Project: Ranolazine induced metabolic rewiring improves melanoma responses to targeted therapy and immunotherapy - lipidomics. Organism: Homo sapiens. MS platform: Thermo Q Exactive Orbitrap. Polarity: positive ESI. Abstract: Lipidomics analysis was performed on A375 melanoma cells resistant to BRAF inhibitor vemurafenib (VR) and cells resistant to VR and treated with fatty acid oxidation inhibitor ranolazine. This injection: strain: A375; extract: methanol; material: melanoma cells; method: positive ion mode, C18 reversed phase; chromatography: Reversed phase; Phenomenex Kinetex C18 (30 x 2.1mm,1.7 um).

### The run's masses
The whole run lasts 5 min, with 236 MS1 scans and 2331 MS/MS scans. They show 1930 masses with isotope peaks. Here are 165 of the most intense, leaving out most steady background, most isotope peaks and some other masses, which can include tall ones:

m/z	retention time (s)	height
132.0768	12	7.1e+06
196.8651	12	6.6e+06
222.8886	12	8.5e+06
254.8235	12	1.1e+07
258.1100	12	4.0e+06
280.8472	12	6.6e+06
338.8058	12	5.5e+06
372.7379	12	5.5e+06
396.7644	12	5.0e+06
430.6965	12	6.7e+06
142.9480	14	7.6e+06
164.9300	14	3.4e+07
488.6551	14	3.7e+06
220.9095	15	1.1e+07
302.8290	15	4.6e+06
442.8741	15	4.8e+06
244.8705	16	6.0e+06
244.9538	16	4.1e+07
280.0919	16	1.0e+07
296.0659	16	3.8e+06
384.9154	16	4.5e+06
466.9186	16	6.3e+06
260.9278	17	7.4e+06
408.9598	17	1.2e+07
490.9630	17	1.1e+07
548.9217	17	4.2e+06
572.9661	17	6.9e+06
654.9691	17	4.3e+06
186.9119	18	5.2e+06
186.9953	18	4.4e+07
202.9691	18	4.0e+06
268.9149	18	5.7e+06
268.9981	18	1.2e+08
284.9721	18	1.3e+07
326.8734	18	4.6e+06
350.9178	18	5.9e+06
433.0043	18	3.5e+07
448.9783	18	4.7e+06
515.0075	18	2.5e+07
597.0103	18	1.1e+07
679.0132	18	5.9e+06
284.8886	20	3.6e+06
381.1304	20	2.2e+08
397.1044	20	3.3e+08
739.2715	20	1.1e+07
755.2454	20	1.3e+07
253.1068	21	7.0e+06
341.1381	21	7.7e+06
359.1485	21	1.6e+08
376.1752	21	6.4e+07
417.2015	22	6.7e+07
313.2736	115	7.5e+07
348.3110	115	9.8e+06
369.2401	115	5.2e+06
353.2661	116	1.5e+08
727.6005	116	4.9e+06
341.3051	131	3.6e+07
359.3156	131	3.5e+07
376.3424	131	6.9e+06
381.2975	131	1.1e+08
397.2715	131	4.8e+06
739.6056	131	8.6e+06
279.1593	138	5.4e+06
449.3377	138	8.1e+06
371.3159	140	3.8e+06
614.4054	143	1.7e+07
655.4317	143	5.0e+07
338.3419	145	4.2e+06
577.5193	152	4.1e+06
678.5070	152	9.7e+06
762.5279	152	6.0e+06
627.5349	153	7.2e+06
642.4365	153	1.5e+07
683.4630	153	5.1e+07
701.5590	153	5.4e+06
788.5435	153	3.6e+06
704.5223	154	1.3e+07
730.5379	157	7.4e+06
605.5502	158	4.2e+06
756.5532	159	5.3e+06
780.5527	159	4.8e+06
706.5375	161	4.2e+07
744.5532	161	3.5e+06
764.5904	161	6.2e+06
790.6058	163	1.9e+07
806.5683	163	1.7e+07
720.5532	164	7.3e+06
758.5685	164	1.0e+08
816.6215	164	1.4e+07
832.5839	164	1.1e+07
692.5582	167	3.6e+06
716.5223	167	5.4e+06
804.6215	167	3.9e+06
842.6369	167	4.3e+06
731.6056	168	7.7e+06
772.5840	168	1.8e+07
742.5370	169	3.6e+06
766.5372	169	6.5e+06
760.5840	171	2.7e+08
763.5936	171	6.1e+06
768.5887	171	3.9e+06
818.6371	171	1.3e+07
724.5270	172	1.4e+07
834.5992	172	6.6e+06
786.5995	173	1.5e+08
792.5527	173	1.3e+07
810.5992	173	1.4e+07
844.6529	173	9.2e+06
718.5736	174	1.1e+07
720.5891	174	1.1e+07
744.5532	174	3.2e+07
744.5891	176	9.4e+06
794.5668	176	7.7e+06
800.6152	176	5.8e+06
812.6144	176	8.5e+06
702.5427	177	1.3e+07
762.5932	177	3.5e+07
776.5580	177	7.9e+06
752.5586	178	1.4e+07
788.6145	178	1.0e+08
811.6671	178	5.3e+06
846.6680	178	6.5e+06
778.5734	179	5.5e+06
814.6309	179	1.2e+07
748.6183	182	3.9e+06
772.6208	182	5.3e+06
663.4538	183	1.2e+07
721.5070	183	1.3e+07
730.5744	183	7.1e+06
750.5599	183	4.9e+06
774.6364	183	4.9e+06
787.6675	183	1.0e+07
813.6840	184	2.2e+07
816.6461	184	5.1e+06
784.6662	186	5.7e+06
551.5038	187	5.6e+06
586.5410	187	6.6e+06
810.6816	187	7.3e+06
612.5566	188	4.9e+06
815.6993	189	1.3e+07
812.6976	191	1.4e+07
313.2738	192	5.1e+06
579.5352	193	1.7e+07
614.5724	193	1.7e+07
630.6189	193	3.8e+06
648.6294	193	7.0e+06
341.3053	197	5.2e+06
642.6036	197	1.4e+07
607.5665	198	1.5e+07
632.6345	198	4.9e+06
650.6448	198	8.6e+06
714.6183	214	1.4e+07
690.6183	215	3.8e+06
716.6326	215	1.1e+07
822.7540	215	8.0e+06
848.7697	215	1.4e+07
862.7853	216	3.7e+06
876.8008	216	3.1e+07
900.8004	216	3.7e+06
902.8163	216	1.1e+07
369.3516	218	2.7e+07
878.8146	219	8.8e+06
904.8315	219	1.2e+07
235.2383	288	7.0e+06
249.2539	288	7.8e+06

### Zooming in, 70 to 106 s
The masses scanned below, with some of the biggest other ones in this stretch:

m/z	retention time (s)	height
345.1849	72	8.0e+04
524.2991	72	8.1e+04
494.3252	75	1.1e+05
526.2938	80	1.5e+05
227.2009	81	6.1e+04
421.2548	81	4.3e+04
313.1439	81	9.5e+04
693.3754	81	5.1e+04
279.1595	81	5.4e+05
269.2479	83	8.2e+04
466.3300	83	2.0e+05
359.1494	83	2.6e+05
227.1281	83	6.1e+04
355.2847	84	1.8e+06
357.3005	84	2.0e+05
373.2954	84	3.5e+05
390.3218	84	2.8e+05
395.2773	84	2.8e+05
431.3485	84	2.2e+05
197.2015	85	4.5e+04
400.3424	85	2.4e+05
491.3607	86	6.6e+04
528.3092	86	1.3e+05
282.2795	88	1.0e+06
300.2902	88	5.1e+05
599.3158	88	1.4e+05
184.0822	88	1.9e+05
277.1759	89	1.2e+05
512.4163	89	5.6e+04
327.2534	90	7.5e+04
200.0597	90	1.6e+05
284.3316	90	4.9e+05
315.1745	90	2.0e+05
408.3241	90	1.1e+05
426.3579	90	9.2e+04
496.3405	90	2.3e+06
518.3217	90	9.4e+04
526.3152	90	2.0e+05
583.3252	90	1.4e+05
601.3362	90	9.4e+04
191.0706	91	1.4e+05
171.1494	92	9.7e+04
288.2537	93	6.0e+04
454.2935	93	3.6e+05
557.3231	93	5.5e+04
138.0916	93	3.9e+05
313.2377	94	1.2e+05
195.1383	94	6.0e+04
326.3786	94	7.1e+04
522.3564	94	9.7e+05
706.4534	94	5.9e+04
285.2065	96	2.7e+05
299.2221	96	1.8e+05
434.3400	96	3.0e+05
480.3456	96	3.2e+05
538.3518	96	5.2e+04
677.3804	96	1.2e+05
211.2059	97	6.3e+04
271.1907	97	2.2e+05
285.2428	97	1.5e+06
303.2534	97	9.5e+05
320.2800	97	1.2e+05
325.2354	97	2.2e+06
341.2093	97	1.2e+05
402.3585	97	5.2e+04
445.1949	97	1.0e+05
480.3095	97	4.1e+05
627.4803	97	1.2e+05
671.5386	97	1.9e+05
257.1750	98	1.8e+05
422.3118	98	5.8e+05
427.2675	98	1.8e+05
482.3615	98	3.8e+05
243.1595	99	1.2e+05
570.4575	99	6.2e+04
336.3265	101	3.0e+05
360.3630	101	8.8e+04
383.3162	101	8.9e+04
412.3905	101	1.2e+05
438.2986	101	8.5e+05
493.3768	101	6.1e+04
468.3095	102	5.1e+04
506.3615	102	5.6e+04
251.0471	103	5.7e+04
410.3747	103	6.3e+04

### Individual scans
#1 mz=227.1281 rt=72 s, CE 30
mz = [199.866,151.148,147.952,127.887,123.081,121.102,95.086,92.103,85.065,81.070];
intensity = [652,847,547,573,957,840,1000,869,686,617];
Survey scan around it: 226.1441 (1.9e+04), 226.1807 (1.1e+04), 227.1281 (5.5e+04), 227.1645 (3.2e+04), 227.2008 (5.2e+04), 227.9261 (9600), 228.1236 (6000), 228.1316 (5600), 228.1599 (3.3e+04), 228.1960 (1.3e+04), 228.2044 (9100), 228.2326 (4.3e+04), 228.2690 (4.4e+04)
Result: Ion formula probably C12H19O4+. The spectrum may be mixed.
Annotated peaks:
- m/z 81.070 C6H9+
- m/z 85.065 C5H9O+
- m/z 95.086 C7H11+
- m/z 121.102 C9H13+
- m/z 123.081 C8H11O+
Ranked candidates for C12H18O4 [M+H]+:
- methyl 2-oxo-1-(3-oxobutyl)cyclohexane-1-carboxylate, COC(=O)C1(CCC(C)=O)CCCCC1=O 0.07
- CC(=O)OC1C=CCC(C)OC(=O)CCC1 (in silico) 0.05
- other 0.88

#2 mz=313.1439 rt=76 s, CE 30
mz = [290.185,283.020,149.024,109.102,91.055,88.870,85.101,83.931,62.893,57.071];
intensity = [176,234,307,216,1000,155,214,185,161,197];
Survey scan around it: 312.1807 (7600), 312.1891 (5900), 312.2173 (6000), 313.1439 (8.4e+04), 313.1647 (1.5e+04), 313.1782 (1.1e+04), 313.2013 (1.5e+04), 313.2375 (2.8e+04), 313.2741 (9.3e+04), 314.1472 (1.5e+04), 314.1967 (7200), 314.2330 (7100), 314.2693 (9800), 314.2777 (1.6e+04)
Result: [M+H]+ of C19H20O4; a weak lead is Benzyl butyl phthalate, CCCCOC(=O)c1ccccc1C(=O)OCc1ccccc1 or something close to it. The spectrum may be mixed.
Annotated peaks:
- m/z 57.071 C4H9+
- m/z 85.101 C6H13+
- m/z 91.055 C7H7+
- m/z 109.102 C8H13+
- m/z 149.024 C8H5O3+

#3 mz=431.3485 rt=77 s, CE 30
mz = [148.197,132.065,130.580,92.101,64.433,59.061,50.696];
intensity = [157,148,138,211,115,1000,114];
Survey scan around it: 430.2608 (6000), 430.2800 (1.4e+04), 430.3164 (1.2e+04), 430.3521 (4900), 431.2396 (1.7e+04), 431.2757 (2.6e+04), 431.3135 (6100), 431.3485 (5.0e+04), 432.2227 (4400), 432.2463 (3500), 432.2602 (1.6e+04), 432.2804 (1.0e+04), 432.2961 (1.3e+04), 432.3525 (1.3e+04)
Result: Ion formula probably C23H47N2O5+. Another ion of the same compound would help confirm this.
Annotated peaks:
- m/z 59.061 C2H7N2+

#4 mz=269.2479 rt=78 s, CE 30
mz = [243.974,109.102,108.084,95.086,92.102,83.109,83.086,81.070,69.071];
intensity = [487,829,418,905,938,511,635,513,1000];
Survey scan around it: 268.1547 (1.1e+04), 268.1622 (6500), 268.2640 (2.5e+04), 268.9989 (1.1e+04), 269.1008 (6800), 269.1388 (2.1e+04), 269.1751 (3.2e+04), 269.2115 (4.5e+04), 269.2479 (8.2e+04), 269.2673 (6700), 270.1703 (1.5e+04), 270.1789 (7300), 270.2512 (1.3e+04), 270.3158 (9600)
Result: Ion formula probably C17H33O2+. The spectrum may be mixed.
Annotated peaks:
- m/z 69.071 C5H9+
- m/z 81.070 C6H9+
- m/z 83.086 C6H11+
- m/z 95.086 C7H11+
- m/z 109.102 C8H13+

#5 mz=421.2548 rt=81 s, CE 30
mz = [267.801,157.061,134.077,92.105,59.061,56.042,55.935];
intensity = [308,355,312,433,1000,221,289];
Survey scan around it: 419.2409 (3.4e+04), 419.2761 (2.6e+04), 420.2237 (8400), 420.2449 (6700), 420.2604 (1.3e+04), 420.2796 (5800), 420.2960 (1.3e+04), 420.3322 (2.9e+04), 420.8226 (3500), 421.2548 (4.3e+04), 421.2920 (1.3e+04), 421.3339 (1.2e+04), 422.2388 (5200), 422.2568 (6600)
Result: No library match. Formula: undetermined. By mass alone: 157.061 C6H9N2O3+, 59.061 C2H7N2+.

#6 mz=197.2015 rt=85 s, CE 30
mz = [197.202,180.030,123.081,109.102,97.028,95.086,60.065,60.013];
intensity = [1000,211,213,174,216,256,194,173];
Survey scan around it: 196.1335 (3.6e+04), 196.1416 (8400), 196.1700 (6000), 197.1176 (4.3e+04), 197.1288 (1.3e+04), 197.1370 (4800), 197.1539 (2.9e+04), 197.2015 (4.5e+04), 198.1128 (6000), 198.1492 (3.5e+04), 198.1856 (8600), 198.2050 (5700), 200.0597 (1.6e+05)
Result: Ion formula probably C12H25N2+. The spectrum may be mixed.

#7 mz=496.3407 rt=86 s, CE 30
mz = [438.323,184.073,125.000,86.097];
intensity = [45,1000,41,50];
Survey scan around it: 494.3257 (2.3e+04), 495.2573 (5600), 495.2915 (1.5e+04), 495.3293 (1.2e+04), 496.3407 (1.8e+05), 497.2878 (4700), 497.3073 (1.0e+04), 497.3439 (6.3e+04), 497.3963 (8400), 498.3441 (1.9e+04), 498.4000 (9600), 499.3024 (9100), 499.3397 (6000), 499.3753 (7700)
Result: Ion formula C24H51NO7P+; adduct and structure open.
Annotated peaks:
- m/z 86.097 C5H12N+
- m/z 125.000 C2H6O4P+
- m/z 184.073 C5H15NO4P+

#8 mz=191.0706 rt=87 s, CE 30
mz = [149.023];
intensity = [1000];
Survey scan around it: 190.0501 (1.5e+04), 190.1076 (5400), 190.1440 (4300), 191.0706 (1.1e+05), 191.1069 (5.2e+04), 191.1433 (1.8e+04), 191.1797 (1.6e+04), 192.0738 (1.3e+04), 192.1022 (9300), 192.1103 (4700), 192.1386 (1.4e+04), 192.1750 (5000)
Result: Ion formula C11H11O3+; adduct and structure open.
Annotated peaks:
- m/z 149.023 C8H5O3+

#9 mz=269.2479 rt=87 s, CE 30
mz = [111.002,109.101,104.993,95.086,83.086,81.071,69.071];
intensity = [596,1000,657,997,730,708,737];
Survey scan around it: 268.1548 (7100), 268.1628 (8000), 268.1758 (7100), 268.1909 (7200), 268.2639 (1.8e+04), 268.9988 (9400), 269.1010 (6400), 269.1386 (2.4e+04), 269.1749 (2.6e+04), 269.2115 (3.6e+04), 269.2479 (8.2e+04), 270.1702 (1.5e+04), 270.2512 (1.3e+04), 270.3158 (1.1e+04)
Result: Ion formula C17H33O2+; adduct and structure open.
Annotated peaks:
- m/z 69.071 C5H9+
- m/z 81.071 C6H9+
- m/z 83.086 C6H11+
- m/z 95.086 C7H11+
- m/z 109.101 C8H13+

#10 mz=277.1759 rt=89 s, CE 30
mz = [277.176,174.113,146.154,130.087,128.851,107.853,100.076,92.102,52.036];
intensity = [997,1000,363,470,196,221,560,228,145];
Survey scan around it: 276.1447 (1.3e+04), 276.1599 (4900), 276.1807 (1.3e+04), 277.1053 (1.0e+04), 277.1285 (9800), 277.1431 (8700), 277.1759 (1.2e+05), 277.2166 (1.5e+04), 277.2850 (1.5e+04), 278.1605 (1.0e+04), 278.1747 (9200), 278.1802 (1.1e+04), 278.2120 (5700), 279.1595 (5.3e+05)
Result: Ion formula probably C12H25N2O5+.
Annotated peaks:
- m/z 100.076 C5H10NO+
- m/z 130.087 C6H12NO2+
- m/z 174.113 C8H16NO3+
- m/z 277.176 C12H25N2O5+ (precursor)

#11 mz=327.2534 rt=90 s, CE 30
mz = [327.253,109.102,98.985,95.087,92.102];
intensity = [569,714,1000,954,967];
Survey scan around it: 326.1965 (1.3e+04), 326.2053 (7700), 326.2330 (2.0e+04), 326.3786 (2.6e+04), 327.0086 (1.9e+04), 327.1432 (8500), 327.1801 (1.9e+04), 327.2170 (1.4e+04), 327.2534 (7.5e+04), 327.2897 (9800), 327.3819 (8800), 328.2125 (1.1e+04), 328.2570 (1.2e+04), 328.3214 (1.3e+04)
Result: Ion formula probably C19H35O4+. Possibly formed in the source. The spectrum may be mixed.

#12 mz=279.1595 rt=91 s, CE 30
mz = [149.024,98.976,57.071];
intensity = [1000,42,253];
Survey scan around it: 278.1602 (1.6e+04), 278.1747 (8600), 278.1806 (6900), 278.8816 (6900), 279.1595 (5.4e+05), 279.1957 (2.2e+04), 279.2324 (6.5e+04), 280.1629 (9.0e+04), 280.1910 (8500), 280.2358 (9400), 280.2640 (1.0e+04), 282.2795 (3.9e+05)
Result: [M+H]+ of C16H22O4; best candidate, uncertain: MEHP, CCCCC(CC)COC(=O)c1ccccc1C(=O)O. Class: Benzene and substituted derivatives.
Annotated peaks:
- m/z 57.071 C4H9+
- m/z 149.024 C8H5O3+
Ranked candidates for C16H22O4 [M+H]+:
- MEHP, CCCCC(CC)COC(=O)c1ccccc1C(=O)O 0.53
- Dibutyl phthalate, CCCCOC(=O)c1ccccc1C(=O)OCCCC 0.08
- Octyl hydrogen phthalate, CCCCCCCCOC(=O)c1ccccc1C(=O)O 0.06
- Diisobutyl phthalate, CC(C)COC(=O)c1ccccc1C(=O)OCC(C)C 0.04
- other 0.29

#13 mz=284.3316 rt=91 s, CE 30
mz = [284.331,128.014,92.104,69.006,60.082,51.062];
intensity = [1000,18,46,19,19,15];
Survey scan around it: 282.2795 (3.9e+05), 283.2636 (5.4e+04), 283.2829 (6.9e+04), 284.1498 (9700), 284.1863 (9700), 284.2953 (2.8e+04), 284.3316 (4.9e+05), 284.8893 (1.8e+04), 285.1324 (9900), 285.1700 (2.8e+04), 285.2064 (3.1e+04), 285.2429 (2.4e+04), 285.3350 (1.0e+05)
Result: Ion formula probably C19H42N+.

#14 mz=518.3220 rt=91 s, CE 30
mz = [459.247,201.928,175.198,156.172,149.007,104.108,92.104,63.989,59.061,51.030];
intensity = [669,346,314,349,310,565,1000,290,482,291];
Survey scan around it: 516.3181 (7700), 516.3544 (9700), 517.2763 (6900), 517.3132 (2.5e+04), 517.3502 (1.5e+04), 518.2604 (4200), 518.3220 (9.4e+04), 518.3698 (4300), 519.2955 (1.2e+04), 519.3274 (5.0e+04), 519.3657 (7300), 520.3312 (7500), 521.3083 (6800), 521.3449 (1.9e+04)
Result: Ion formula probably C24H50NNaO7P+. Much of the strong signal is not assigned to this ion.

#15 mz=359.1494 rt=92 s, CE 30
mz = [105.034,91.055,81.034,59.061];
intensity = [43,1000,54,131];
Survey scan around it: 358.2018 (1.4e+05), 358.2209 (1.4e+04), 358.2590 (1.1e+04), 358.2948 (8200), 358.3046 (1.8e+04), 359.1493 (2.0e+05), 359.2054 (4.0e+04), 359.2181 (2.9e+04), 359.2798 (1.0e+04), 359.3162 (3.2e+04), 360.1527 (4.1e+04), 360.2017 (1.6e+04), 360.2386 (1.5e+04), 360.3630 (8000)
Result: C20H23O6+; most likely C20H22O6 as [M+H]+. No structure assigned.
Annotated peaks:
- m/z 81.034 C5H5O+
- m/z 91.055 C7H7+
- m/z 105.034 C7H5O+

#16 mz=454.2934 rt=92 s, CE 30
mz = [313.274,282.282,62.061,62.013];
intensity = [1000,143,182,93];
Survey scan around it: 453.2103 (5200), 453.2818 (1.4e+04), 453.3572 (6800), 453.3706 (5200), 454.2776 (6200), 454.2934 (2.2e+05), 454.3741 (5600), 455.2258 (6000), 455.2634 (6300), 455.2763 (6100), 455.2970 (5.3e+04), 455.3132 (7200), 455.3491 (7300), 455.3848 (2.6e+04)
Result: Tentatively the lipid LPE 16:0 (C21H44NO7P, [M+H]+).
Annotated peaks:
- m/z 62.061 C2H8NO+
- m/z 313.274 C19H37O3+

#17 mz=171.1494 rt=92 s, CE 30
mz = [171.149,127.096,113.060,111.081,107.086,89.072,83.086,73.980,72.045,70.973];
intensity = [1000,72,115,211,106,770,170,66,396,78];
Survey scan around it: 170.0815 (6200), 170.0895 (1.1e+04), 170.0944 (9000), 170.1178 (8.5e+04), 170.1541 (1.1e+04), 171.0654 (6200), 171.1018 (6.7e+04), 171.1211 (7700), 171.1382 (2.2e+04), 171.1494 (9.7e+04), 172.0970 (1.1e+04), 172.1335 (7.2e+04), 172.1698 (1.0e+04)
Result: [M+H]+ of C9H18N2O; best candidate, uncertain: 3-Cyclohexyl-1,1-dimethylurea, CN(C)C(=O)NC1CCCCC1. The spectrum may be mixed.
Annotated peaks:
- m/z 72.045 C3H6NO+
- m/z 83.086 C6H11+
- m/z 89.072 C3H9N2O+
- m/z 107.086 C8H11+
- m/z 111.081 C7H11O+
- m/z 171.149 C9H19N2O+ (precursor)
Ranked candidates for C9H18N2O [M+H]+:
- 3-Cyclohexyl-1,1-dimethylurea, CN(C)C(=O)NC1CCCCC1 0.63
- other 0.37

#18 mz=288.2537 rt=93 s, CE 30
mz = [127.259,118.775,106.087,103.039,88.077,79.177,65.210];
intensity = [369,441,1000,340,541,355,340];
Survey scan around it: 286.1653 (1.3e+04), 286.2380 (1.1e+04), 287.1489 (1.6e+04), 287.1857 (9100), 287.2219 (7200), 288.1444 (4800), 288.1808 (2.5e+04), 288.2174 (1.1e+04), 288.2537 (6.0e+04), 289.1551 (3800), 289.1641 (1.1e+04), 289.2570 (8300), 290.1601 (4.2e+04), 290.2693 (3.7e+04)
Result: [M+H]+ of C16H33NO3; a weak lead is Lauryl diethanolamide, CCCCCCCCCCCC(=O)N(CCO)CCO or something close to it.
Annotated peaks:
- m/z 88.077 C4H10NO+
- m/z 103.039 C4H7O3+
- m/z 106.087 C4H12NO2+

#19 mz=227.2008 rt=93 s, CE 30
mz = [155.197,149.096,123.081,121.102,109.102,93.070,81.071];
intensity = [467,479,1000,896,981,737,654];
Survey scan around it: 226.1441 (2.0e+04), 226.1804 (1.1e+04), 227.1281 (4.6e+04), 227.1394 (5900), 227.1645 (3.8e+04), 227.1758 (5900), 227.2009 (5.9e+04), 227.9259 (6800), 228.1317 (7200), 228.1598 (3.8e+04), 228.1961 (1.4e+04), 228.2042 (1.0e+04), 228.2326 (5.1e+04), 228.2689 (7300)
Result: C14H27O2+; most likely C14H26O2 as [M+H]+. No structure assigned.
Annotated peaks:
- m/z 81.071 C6H9+
- m/z 93.070 C7H9+
- m/z 109.102 C8H13+
- m/z 121.102 C9H13+
- m/z 123.081 C8H11O+
Ranked candidates for C14H26O2 [M+H]+:
- 1,1-Diethoxy-3,7-dimethyl-2,6-octadiene, CCOC(C=C(C)CCC=C(C)C)OCC 0.11
- 7E-Dodecenyl acetate, CCCCC=CCCCCCCOC(C)=O 0.09
- CC(C)(O)C1CCC2(C)CCCC(O)C2C1 0.04
- other 0.76

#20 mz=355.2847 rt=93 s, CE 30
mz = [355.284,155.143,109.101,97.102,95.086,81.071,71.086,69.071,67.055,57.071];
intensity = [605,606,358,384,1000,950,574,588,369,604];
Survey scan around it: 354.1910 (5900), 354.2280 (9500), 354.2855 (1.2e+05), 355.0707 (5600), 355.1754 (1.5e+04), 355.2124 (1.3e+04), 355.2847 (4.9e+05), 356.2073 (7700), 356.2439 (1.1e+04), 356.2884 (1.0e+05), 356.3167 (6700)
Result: Ion formula C21H39O4+; adduct and structure open.
Annotated peaks:
- m/z 57.071 C4H9+
- m/z 67.055 C5H7+
- m/z 69.071 C5H9+
- m/z 71.086 C5H11+
- m/z 81.071 C6H9+
- m/z 95.086 C7H11+
- m/z 97.102 C7H13+
- m/z 109.101 C8H13+
- m/z 355.284 C21H39O4+ (precursor)

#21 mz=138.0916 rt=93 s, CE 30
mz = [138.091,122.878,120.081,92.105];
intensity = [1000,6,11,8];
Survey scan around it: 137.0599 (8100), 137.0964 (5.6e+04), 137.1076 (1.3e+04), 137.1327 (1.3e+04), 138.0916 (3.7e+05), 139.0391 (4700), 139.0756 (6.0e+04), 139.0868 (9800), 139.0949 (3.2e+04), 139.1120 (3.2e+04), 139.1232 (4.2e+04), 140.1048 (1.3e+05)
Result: C8H12NO+; most likely C8H11NO as [M+H]+. No structure assigned.

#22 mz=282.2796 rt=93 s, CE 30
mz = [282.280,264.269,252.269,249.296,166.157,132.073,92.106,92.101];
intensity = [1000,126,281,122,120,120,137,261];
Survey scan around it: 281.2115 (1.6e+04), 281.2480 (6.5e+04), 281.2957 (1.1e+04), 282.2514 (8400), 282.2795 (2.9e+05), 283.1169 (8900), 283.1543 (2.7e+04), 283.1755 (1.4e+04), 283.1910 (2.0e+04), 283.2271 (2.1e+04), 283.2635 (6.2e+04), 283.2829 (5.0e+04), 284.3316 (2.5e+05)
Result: Ion formula C18H36NO+; adduct and structure open.

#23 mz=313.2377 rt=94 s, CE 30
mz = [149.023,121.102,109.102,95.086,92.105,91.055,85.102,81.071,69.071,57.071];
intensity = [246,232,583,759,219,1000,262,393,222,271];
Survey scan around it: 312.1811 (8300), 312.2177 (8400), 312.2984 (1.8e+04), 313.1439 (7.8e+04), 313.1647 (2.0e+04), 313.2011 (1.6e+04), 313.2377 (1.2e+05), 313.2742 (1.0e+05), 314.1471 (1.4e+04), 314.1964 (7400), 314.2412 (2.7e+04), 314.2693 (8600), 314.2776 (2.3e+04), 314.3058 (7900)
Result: Ion formula probably C18H33O4+. The spectrum may be mixed.
Annotated peaks:
- m/z 57.071 C4H9+
- m/z 69.071 C5H9+
- m/z 81.071 C6H9+
- m/z 85.102 C6H13+
- m/z 91.055 C7H7+
- m/z 95.086 C7H11+
- m/z 109.102 C8H13+
- m/z 121.102 C9H13+

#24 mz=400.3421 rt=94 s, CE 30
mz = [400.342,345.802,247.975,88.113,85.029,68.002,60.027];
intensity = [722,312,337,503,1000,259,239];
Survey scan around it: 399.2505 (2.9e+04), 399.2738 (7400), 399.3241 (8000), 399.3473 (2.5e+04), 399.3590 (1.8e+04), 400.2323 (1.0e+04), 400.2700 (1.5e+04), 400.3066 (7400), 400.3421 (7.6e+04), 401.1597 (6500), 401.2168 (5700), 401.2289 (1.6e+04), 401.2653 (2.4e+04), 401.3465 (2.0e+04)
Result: Ion formula probably C23H46NO4+.
Annotated peaks:
- m/z 85.029 C4H5O2+
- m/z 88.113 C5H14N+
- m/z 400.342 C23H46NO4+ (precursor)

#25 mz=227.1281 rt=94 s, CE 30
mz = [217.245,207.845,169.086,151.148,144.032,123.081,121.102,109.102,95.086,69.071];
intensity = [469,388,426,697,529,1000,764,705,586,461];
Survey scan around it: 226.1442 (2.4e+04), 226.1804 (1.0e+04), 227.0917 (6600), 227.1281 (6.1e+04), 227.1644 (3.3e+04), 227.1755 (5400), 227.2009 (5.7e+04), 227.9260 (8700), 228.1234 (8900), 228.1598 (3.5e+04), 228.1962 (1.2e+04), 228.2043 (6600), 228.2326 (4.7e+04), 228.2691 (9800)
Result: Ion formula probably C12H19O4+. The spectrum may be mixed.
Annotated peaks:
- m/z 69.071 C5H9+
- m/z 95.086 C7H11+
- m/z 109.102 C8H13+
- m/z 121.102 C9H13+
- m/z 123.081 C8H11O+

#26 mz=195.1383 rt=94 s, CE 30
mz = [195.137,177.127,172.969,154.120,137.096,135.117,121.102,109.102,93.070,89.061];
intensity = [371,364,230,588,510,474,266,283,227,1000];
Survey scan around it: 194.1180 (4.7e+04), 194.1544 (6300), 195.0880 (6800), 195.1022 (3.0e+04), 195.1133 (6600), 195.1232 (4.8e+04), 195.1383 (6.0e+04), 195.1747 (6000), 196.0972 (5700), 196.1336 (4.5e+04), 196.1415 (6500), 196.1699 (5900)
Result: C12H19O2+; most likely C12H18O2 as [M+H]+. No structure assigned.
Annotated peaks:
- m/z 93.070 C7H9+
- m/z 109.102 C8H13+
- m/z 121.102 C9H13+
- m/z 135.117 C10H15+
- m/z 137.096 C9H13O+
- m/z 195.137 C12H19O2+ (precursor)
Ranked candidates for C12H18O2 [M+H]+:
- C=C(C)C1CC=C(C)C(OC(C)=O)C1 0.10
- other 0.90

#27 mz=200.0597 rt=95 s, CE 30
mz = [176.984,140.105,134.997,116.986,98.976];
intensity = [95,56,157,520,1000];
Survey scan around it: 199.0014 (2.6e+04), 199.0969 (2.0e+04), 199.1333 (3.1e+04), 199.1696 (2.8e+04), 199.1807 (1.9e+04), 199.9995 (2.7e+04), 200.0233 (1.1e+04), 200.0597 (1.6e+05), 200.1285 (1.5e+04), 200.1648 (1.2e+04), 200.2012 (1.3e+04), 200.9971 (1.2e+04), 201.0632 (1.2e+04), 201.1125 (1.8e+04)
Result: Probably not a sample metabolite as such: calcium adduct ion, CaC7H14NO3+.

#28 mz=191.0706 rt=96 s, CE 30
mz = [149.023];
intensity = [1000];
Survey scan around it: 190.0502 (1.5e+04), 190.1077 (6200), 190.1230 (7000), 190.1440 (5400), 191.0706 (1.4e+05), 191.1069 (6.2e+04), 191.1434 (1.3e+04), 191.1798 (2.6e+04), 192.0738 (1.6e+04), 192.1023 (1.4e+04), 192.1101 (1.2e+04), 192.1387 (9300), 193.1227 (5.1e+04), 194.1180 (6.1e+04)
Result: Ion formula probably C11H11O3+.
Annotated peaks:
- m/z 149.023 C8H5O3+

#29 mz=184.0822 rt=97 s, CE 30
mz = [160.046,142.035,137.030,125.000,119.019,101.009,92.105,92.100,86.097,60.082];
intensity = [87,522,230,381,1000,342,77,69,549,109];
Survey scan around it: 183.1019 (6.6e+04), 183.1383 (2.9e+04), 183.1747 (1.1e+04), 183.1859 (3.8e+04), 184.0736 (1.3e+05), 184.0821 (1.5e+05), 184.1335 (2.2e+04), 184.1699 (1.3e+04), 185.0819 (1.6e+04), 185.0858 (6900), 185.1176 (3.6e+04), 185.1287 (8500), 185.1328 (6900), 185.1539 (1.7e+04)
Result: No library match. Formula: undetermined. Neutral losses: C3H6 to 142.035. The spectrum may be mixed.

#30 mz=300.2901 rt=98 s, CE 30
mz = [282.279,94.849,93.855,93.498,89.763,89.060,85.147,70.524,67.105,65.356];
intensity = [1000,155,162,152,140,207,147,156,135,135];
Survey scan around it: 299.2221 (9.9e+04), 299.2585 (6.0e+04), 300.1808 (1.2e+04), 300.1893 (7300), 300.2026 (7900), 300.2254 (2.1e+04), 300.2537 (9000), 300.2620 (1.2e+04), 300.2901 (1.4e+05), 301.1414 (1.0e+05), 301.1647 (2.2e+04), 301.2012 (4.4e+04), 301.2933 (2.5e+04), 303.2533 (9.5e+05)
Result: Ion formula C18H38NO2+; adduct and structure open. Much of the strong signal is not assigned to this ion.

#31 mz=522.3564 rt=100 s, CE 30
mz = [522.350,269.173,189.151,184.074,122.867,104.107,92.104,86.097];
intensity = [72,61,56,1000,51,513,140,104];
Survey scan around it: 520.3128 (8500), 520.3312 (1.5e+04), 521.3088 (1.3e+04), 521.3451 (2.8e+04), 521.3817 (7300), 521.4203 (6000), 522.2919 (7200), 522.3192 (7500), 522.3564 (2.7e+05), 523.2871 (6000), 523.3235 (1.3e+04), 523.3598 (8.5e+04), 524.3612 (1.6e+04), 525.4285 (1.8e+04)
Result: Lipid: LPC 18:1 (C26H52NO7P, [M+H]+). The chain is known only by its carbons and double bonds.
Annotated peaks:
- m/z 86.097 C5H12N+
- m/z 104.107 C5H14NO+
- m/z 184.074 C5H15NO4P+

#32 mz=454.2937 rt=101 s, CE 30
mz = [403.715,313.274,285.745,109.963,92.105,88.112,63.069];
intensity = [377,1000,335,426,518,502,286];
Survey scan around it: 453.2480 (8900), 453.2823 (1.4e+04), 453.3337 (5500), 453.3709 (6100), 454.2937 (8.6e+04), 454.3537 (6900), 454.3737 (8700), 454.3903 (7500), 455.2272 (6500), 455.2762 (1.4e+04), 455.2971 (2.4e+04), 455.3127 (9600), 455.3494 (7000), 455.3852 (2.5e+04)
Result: Level 3: LPE 16:0 | C21H44NO7P | [M+H]+.
Annotated peaks:
- m/z 88.112 C5H14N+
- m/z 313.274 C19H37O3+

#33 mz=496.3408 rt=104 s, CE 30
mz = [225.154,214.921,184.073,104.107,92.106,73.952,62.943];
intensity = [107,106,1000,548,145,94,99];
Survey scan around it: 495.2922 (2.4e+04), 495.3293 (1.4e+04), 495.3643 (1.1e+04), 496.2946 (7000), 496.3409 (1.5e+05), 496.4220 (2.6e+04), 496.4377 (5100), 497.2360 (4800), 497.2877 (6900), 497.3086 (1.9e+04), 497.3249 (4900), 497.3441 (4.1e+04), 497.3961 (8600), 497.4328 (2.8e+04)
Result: lysophosphatidylcholine; LPC 16:0; C24H50NO7P; [M+H]+.
Annotated peaks:
- m/z 104.107 C5H14NO+

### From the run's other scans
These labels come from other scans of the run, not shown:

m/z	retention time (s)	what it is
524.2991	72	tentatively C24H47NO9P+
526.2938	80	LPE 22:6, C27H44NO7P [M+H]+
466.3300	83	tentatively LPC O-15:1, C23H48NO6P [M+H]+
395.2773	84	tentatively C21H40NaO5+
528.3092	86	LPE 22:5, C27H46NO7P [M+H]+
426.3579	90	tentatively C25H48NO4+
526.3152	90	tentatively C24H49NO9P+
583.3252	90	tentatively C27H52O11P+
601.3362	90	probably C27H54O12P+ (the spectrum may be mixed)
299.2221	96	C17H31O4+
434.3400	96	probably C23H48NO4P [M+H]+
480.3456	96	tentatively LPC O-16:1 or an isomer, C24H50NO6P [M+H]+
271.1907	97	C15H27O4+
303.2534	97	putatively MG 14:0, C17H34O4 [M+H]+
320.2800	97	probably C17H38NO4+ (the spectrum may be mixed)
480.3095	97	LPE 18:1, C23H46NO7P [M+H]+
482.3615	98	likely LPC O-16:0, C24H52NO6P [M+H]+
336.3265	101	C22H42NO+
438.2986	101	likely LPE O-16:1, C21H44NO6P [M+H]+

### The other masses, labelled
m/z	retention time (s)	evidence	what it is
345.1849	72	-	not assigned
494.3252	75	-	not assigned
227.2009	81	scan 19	probably C14H26O2 [M+H]+
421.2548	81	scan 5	not assigned
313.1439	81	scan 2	tentatively Benzyl butyl phthalate or an isomer, C19H20O4 [M+H]+ (the spectrum may be mixed), usually a lab contaminant
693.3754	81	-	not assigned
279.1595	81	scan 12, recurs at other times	tentatively MEHP, C16H22O4 [M+H]+, usually a lab contaminant (perhaps background, or a peak's tail)
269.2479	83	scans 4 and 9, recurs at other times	tentatively C17H33O2+ (the spectrum may be mixed) (perhaps background, or a peak's tail)
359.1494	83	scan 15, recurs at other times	probably C20H22O6 [M+H]+ (perhaps background, or a peak's tail)
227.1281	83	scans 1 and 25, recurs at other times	tentatively C12H19O4+ (the spectrum may be mixed) (perhaps background, or a peak's tail)
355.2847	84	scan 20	C21H39O4+
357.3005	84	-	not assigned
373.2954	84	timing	probably [M+H]+ of the molecule that gives 395.2773 (tentatively C21H40O5)
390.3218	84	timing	probably [M+NH4]+ of the molecule that gives 395.2773 (tentatively C21H40O5)
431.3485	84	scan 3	tentatively C23H47N2O5+
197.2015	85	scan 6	tentatively C12H25N2+ (the spectrum may be mixed)
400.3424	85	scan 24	tentatively C23H46NO4+
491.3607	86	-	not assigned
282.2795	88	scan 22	probably C18H36NO+
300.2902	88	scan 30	probably C18H38NO2+ (the spectrum may be mixed)
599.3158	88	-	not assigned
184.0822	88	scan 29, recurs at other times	not assigned (perhaps background, or a peak's tail)
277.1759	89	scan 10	tentatively C12H25N2O5+
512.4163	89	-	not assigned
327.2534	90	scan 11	tentatively C19H35O4+ (the spectrum may be mixed)
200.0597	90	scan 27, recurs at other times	probably a calcium adduct ion (perhaps background, or a peak's tail)
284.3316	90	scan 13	tentatively C19H42N+
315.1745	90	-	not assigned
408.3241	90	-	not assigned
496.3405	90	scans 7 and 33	LPC 16:0, C24H50NO7P [M+H]+
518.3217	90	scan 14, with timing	probably [M+Na]+ of the molecule that gives 496.3405 (LPC 16:0)
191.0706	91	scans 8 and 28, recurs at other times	C11H11O3+ (perhaps background, or a peak's tail)
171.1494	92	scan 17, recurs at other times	tentatively 3-Cyclohexyl-1,1-dimethylurea, C9H18N2O [M+H]+ (the spectrum may be mixed) (perhaps background, or a peak's tail)
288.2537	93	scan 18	tentatively Lauryl diethanolamide or an isomer, C16H33NO3 [M+H]+, usually a lab contaminant
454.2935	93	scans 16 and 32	LPE 16:0, C21H44NO7P [M+H]+
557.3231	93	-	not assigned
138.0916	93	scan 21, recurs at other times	probably C8H11NO [M+H]+ (perhaps background, or a peak's tail)
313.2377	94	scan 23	tentatively C18H33O4+ (the spectrum may be mixed)
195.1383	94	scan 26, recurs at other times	probably C12H18O2 [M+H]+ (perhaps background, or a peak's tail)
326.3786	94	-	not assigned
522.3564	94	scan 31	LPC 18:1, C26H52NO7P [M+H]+
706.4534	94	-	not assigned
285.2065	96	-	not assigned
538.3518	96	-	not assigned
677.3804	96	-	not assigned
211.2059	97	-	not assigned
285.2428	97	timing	probably [M+H-H2O]+ of the molecule that gives 303.2534 (putatively MG 14:0)
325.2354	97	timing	probably [M+Na]+ of the molecule that gives 303.2534 (putatively MG 14:0)
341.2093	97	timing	probably [M+K]+ of the molecule that gives 303.2534 (putatively MG 14:0)
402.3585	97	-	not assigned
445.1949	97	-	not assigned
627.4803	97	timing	probably [2M+Na]+ of the molecule that gives 303.2534 (putatively MG 14:0)
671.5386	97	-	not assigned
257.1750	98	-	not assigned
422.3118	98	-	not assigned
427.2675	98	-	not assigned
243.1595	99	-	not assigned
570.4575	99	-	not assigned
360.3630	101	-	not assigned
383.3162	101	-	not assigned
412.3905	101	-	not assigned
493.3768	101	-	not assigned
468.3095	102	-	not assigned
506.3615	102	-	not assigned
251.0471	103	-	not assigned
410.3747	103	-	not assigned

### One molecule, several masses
- At 84 s, 3 masses probably come from one molecule, C21H40O5: 395.2773 [M+Na]+, 373.2954 [M+H]+ and 390.3218 [M+NH4]+.
- At 90 s, 2 masses probably come from one molecule, LPC 16:0 (C24H50NO7P): 496.3405 [M+H]+ and 518.3217 [M+Na]+.
- At 97 s, 5 masses probably come from one molecule, putatively MG 14:0 (C17H34O4): 303.2534 [M+H]+, 325.2354 [M+Na]+, 341.2093 [M+K]+, 285.2428 [M+H-H2O]+ and 627.4803 [2M+Na]+.